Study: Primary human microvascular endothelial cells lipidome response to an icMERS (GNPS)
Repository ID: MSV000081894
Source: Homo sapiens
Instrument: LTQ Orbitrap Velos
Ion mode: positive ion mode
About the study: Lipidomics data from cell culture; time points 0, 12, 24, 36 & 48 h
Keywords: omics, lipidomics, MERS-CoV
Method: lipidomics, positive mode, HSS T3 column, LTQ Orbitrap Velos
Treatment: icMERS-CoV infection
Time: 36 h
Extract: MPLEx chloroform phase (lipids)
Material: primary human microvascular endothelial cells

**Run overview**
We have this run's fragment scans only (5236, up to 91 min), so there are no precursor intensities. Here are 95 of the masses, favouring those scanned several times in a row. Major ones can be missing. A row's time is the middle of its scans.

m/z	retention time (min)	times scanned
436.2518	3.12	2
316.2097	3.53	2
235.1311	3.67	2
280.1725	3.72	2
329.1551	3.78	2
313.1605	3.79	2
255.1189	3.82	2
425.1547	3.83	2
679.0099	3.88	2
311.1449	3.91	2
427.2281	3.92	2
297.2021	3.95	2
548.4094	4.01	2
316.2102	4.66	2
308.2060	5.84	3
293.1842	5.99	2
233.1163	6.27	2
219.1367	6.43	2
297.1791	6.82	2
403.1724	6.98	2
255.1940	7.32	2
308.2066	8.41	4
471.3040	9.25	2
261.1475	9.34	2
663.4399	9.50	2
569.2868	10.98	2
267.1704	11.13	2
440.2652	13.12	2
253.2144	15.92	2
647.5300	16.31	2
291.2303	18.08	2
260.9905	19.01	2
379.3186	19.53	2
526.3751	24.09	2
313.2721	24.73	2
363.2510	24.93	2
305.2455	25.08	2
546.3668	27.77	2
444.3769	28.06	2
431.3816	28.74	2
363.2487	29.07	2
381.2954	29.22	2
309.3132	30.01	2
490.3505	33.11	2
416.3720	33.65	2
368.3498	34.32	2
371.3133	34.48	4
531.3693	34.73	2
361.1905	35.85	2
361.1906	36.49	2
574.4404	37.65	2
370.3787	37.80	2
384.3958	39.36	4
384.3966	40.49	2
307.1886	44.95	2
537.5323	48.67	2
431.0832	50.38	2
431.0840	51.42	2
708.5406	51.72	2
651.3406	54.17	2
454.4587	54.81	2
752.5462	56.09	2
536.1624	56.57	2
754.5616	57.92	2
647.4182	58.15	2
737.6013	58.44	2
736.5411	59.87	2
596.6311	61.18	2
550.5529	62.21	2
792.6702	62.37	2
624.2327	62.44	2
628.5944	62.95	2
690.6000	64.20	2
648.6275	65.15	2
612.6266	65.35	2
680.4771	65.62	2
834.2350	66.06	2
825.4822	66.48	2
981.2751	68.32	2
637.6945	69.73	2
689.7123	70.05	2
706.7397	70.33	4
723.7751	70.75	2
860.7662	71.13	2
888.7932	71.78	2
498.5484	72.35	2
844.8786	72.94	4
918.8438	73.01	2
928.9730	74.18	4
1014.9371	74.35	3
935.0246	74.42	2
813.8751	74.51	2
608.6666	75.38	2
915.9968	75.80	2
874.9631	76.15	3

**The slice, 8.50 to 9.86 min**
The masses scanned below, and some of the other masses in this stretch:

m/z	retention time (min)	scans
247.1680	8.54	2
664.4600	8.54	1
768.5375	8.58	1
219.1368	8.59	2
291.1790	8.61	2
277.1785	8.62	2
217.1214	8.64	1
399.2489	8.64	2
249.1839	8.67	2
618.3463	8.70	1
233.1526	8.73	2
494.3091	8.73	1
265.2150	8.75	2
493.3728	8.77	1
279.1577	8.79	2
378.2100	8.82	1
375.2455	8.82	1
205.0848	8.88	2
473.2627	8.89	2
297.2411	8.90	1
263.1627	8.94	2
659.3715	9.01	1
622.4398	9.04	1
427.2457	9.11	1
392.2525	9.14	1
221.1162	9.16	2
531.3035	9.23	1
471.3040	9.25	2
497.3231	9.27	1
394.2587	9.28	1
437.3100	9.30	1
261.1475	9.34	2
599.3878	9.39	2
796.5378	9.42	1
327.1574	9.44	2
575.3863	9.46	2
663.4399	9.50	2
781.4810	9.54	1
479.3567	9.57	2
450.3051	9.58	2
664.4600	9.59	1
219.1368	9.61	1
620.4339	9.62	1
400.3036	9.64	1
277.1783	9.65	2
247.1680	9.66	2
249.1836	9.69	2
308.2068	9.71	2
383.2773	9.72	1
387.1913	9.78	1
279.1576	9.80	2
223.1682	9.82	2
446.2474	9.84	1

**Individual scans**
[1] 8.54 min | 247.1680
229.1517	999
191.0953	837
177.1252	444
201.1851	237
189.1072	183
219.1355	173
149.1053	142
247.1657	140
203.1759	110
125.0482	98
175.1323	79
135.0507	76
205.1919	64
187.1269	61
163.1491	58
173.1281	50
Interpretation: The ion is C16H23O2+. A better scan would help confirm this. Much of the strong signal is not assigned to this ion.

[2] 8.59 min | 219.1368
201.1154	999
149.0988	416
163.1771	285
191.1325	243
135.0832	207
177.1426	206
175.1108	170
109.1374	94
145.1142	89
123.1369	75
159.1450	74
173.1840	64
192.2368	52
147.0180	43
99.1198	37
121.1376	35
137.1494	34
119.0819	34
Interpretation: The ion is C14H19O2+. A better scan would help confirm this. Much of the strong signal is not assigned to this ion.

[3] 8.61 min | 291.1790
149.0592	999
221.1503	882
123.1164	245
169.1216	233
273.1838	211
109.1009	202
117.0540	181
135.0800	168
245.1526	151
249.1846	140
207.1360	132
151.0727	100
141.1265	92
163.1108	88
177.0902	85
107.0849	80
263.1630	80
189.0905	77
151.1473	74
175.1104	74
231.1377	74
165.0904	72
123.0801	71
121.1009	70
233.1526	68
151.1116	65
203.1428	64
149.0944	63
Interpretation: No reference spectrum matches. No formula scored well. Small ions: 151.1473 C11H19+, 151.1116 C10H15O+, 135.0800 C9H11O+, 123.1164 C9H15+, 123.0801 C8H11O+, 121.1009 C9H13+, 117.0540 C5H9O3+, 109.1009 C8H13+, 107.0849 C8H11+.

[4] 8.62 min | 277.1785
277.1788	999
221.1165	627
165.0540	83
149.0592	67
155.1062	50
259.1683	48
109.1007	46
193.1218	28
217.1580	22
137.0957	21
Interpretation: The ion is C17H25O3+. (p = 1.00).
Peak assignments: 277.1788: C17H25O3+ (precursor); 259.1683: C17H23O2+; 221.1165: C13H17O3+; 193.1218: C12H17O2+; 165.0540: C9H9O3+; 155.1062: C9H15O2+; 149.0592: C9H9O2+; 109.1007: C8H13+

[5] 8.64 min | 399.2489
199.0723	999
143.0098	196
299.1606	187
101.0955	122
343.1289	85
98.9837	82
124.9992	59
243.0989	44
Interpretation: C18H39O7P, [M+H]+: Tri(butoxyethyl)phosphate or an isomer (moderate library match). CCCCOCCOP(=O)(OCCOCCCC)OCCOCCCC.
Peak assignments: 299.1606: C12H28O6P+; 243.0989: C8H20O6P+; 199.0723: C6H16O5P+; 143.0098: C2H8O5P+; 124.9992: C2H6O4P+

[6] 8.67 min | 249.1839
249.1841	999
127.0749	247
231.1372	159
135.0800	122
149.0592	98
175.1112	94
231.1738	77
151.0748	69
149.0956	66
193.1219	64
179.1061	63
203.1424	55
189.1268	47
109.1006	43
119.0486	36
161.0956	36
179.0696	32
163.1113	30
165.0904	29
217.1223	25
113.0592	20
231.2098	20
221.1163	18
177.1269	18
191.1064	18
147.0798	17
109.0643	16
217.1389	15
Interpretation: C16H25O2+; most likely C16H24O2 as [M+H]+. No structure assigned. (p = 0.94).
Peak assignments: 249.1841: C16H25O2+ (precursor); 231.1738: C16H23O+; 203.1424: C14H19O+; 193.1219: C12H17O2+; 191.1064: C12H15O2+; 189.1268: C13H17O+; 179.1061: C11H15O2+; 177.1269: C12H17O+; 175.1112: C12H15O+; 165.0904: C10H13O2+; 163.1113: C11H15O+; 161.0956: C11H13O+; 151.0748: C9H11O2+; 149.0956: C10H13O+; 149.0592: C9H9O2+; 147.0798: C10H11O+; 135.0800: C9H11O+; 127.0749: C7H11O2+; 119.0486: C8H7O+; 113.0592: C6H9O2+; 109.1006: C8H13+; 109.0643: C7H9O+

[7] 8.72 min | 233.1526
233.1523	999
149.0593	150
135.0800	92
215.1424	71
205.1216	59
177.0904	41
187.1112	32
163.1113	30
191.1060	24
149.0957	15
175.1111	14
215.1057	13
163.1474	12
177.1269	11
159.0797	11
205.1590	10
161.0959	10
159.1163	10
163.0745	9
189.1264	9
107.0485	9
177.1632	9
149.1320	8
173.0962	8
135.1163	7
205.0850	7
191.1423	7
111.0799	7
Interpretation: The ion is C15H21O2+. (p = 1.00).
Peak assignments: 233.1523: C15H21O2+ (precursor); 215.1424: C15H19O+; 205.1590: C14H21O+; 205.1216: C13H17O2+; 191.1423: C13H19O+; 191.1060: C12H15O2+; 189.1264: C13H17O+; 187.1112: C13H15O+; 177.1632: C13H21+; 177.1269: C12H17O+; 177.0904: C11H13O2+; 175.1111: C12H15O+; 173.0962: C12H13O+; 163.1474: C12H19+; 163.1113: C11H15O+; 163.0745: C10H11O2+; 161.0959: C11H13O+; 159.1163: C12H15+; 159.0797: C11H11O+; 149.1320: C11H17+; 149.0957: C10H13O+; 149.0593: C9H9O2+; 135.1163: C10H15+; 135.0800: C9H11O+; 111.0799: C7H11O+; 107.0485: C7H7O+

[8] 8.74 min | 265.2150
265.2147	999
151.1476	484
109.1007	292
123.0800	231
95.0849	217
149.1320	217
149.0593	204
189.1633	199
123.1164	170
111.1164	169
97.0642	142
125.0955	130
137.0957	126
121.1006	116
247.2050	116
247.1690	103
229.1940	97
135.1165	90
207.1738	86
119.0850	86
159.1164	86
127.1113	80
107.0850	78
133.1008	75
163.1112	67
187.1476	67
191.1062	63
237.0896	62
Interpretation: The ion is C17H29O2+. (p = 1.00).
Peak assignments: 265.2147: C17H29O2+ (precursor); 247.2050: C17H27O+; 229.1940: C17H25+; 207.1738: C14H23O+; 189.1633: C14H21+; 187.1476: C14H19+; 163.1112: C11H15O+; 151.1476: C11H19+; 149.1320: C11H17+; 137.0957: C9H13O+; 135.1165: C10H15+; 133.1008: C10H13+; 127.1113: C8H15O+; 125.0955: C8H13O+; 123.1164: C9H15+; 123.0800: C8H11O+; 121.1006: C9H13+; 119.0850: C9H11+; 111.1164: C8H15+; 109.1007: C8H13+; 107.0850: C8H11+; 97.0642: C6H9O+; 95.0849: C7H11+

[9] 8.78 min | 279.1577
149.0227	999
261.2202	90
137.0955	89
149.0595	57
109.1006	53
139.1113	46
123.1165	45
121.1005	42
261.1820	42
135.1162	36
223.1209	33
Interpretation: C16H23O4+; most likely C16H22O4 as [M+H]+. No structure assigned. (p = 0.95).
Peak assignments: 149.0595: C9H9O2+; 149.0227: C8H5O3+; 139.1113: C9H15O+; 137.0955: C9H13O+; 123.1165: C9H15+; 121.1005: C9H13+; 109.1006: C8H13+

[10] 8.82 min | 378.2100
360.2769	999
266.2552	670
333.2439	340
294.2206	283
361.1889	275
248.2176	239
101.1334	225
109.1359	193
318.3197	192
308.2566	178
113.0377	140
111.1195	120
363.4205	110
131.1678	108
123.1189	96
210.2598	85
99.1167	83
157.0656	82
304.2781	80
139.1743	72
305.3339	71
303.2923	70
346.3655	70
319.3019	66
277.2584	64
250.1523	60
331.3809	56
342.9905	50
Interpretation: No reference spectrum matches. No formula scored well. Small ions: 113.0377 C9H5+, 99.1167 C7H15+.

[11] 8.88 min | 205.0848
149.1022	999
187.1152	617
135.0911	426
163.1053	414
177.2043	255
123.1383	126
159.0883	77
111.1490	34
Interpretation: Tentative composition C12H13O3+. A better scan would help confirm this. Much of the strong signal is not assigned to this ion.

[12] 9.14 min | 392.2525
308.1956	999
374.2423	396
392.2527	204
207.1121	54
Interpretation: C21H34N3O4+; most likely C21H33N3O4 as [M+H]+. No structure assigned. (p = 0.99). Class: Benzene and substituted derivatives.
Ranked candidates for C21H33N3O4 [M+H]+: 0.04 CC(C)(C)C(=O)Nc1cc(NC(=O)C(C)(C)C)c(O)c(NC(=O)C(C)(C)C)c1 (in silico); 0.04 CC(C)CC(=O)Nc1cc(NC(=O)CC(C)C)c(O)c(NC(=O)CC(C)C)c1 (in silico); 0.03 CCCCC(=O)Nc1cc(NC(=O)CCCC)c(O)c(NC(=O)CCCC)c1 (in silico); 0.89 none of these
Peak assignments: 392.2527: C21H34N3O4+ (precursor); 374.2423: C21H32N3O3+; 308.1956: C16H26N3O3+; 207.1121: C11H15N2O2+

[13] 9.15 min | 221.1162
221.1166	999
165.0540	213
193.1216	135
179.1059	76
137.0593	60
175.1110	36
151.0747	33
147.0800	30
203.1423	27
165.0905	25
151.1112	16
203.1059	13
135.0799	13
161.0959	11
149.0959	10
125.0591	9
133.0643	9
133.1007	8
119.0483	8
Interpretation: The ion is C13H17O3+. (p = 1.00).
Peak assignments: 221.1166: C13H17O3+ (precursor); 203.1059: C13H15O2+; 193.1216: C12H17O2+; 179.1059: C11H15O2+; 175.1110: C12H15O+; 165.0905: C10H13O2+; 165.0540: C9H9O3+; 161.0959: C11H13O+; 151.1112: C10H15O+; 151.0747: C9H11O2+; 149.0959: C10H13O+; 147.0800: C10H11O+; 137.0593: C8H9O2+; 135.0799: C9H11O+; 133.0643: C9H9O+; 125.0591: C7H9O2+

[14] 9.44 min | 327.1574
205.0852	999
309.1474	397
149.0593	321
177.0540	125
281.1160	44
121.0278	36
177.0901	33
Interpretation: The ion is C20H23O4+. (p = 1.00).
Peak assignments: 309.1474: C20H21O3+; 281.1160: C18H17O3+; 205.0852: C12H13O3+; 177.0540: C10H9O3+; 149.0593: C9H9O2+

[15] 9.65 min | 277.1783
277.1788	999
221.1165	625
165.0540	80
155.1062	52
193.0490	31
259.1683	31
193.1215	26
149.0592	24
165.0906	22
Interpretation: The ion is C17H25O3+. (p = 1.00).
Peak assignments: 277.1788: C17H25O3+ (precursor); 259.1683: C17H23O2+; 221.1165: C13H17O3+; 193.1215: C12H17O2+; 165.0540: C9H9O3+; 155.1062: C9H15O2+

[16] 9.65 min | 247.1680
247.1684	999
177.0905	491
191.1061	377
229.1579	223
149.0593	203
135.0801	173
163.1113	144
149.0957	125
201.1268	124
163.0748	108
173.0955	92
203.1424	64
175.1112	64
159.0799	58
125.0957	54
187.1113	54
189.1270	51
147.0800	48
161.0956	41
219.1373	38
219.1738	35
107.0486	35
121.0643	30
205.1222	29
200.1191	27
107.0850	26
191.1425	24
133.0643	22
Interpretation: The ion is C16H23O2+. (p = 1.00).
Ranked candidates for C16H22O2 [M+H]+: 0.10 3-(4-ethoxyphenyl)-2,2-diethylcyclobutan-1-one, CCOc1ccc(C2CC(=O)C2(CC)CC)cc1; 0.90 none of these
Peak assignments: 247.1684: C16H23O2+ (precursor); 229.1579: C16H21O+; 219.1738: C15H23O+; 219.1373: C14H19O2+; 205.1222: C13H17O2+; 203.1424: C14H19O+; 201.1268: C14H17O+; 191.1425: C13H19O+; 191.1061: C12H15O2+; 189.1270: C13H17O+; 187.1113: C13H15O+; 177.0905: C11H13O2+; 175.1112: C12H15O+; 173.0955: C12H13O+; 163.1113: C11H15O+; 163.0748: C10H11O2+; 161.0956: C11H13O+; 159.0799: C11H11O+; 149.0957: C10H13O+; 149.0593: C9H9O2+; 147.0800: C10H11O+; 135.0801: C9H11O+; 133.0643: C9H9O+; 125.0957: C8H13O+; 121.0643: C8H9O+; 107.0850: C8H11+; 107.0486: C7H7O+

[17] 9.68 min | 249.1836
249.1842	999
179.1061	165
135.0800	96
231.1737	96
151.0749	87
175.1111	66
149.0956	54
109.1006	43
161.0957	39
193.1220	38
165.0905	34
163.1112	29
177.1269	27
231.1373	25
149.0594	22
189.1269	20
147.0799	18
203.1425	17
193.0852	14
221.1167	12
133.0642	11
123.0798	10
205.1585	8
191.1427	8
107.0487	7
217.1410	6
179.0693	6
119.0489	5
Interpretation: C16H25O2+; most likely C16H24O2 as [M+H]+. No structure assigned. (p = 0.97).
Peak assignments: 249.1842: C16H25O2+ (precursor); 231.1737: C16H23O+; 205.1585: C14H21O+; 203.1425: C14H19O+; 193.1220: C12H17O2+; 191.1427: C13H19O+; 189.1269: C13H17O+; 179.1061: C11H15O2+; 177.1269: C12H17O+; 175.1111: C12H15O+; 165.0905: C10H13O2+; 163.1112: C11H15O+; 161.0957: C11H13O+; 151.0749: C9H11O2+; 149.0956: C10H13O+; 149.0594: C9H9O2+; 147.0799: C10H11O+; 135.0800: C9H11O+; 133.0642: C9H9O+; 123.0798: C8H11O+; 109.1006: C8H13+; 107.0487: C7H7O+

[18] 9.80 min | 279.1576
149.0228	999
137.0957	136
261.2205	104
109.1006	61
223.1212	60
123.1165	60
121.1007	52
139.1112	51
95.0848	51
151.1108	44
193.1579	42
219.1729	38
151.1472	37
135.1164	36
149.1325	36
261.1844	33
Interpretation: C16H23O4+; most likely C16H22O4 as [M+H]+. No structure assigned. (p = 0.94).
Peak assignments: 193.1579: C13H21O+; 151.1108: C10H15O+; 149.0228: C8H5O3+; 139.1112: C9H15O+; 137.0957: C9H13O+; 123.1165: C9H15+; 121.1007: C9H13+; 109.1006: C8H13+; 95.0848: C7H11+

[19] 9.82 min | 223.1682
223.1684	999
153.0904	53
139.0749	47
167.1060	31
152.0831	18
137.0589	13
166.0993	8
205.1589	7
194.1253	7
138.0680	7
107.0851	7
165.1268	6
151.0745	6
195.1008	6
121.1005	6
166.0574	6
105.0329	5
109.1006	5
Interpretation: The ion is C14H23O2+. (p = 1.00).
Peak assignments: 223.1684: C14H23O2+ (precursor); 205.1589: C14H21O+; 167.1060: C10H15O2+; 165.1268: C11H17O+; 153.0904: C9H13O2+; 152.0831: C9H12O2+•; 151.0745: C9H11O2+; 139.0749: C8H11O2+; 137.0589: C8H9O2+; 121.1005: C9H13+; 109.1006: C8H13+; 107.0851: C8H11+; 105.0329: C7H5O+

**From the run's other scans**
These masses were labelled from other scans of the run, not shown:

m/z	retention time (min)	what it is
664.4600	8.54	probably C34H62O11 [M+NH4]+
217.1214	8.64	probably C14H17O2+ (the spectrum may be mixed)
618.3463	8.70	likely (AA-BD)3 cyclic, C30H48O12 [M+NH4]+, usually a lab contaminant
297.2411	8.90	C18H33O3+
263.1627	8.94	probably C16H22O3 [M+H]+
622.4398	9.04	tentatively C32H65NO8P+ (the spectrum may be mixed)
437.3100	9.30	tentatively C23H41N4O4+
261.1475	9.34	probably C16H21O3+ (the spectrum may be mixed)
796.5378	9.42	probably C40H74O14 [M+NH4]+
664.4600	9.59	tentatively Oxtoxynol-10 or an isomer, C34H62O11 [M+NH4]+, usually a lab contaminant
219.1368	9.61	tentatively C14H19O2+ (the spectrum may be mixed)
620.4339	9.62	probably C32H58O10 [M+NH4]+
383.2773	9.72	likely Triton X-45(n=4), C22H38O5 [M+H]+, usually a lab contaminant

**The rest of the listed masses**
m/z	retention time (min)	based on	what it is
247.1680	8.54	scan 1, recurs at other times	probably C16H23O2+ (the spectrum may be mixed) (perhaps background, or a peak's tail)
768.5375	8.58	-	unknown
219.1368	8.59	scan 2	probably C14H19O2+ (the spectrum may be mixed)
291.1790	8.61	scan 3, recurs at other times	unknown (perhaps background, or a peak's tail)
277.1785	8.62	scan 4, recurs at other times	C17H25O3+ (perhaps background, or a peak's tail)
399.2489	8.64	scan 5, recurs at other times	tentatively Tri(butoxyethyl)phosphate or an isomer, C18H39O7P [M+H]+, usually a lab contaminant (perhaps background, or a peak's tail)
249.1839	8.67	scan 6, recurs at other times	probably C16H24O2 [M+H]+ (perhaps background, or a peak's tail)
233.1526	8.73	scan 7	C15H21O2+
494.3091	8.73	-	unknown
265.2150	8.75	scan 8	C17H29O2+
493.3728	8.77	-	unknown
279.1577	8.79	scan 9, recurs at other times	probably C16H22O4 [M+H]+ (perhaps background, or a peak's tail)
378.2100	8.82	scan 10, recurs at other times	unknown (perhaps background, or a peak's tail)
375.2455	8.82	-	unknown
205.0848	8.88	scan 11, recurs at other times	tentatively C12H13O3+ (the spectrum may be mixed) (perhaps background, or a peak's tail)
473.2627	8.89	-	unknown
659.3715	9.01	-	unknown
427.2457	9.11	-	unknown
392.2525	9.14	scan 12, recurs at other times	probably C21H33N3O4 [M+H]+ (perhaps background, or a peak's tail)
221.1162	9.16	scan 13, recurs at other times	C13H17O3+ (perhaps background, or a peak's tail)
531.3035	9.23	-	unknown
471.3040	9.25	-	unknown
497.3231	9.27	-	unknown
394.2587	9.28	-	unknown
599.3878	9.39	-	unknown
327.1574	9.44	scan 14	C20H23O4+
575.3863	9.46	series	probably a PEG-type polymer or detergent, one of a series with steps of C2H4O
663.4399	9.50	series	probably a PEG-type polymer or detergent, one of a series with steps of C2H4O
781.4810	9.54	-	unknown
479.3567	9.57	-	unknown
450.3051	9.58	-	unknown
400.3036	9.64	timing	probably [M+NH4]+ of the molecule that gives 383.2773 (likely Triton X-45(n=4)), usually a lab contaminant
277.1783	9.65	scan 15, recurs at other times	C17H25O3+ (perhaps background, or a peak's tail)
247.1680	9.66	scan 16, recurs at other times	C16H23O2+ (perhaps background, or a peak's tail)
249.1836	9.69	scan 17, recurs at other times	probably C16H24O2 [M+H]+ (perhaps background, or a peak's tail)
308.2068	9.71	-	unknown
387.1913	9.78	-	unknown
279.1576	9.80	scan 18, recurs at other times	probably C16H22O4 [M+H]+ (perhaps background, or a peak's tail)
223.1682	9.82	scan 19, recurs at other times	C14H23O2+ (perhaps background, or a peak's tail)
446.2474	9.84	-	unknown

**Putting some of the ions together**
- At 9.72 min, 2 masses probably come from one molecule, likely Triton X-45(n=4) (C22H38O5), usually a lab contaminant: 383.2773 [M+H]+ and 400.3036 [M+NH4]+.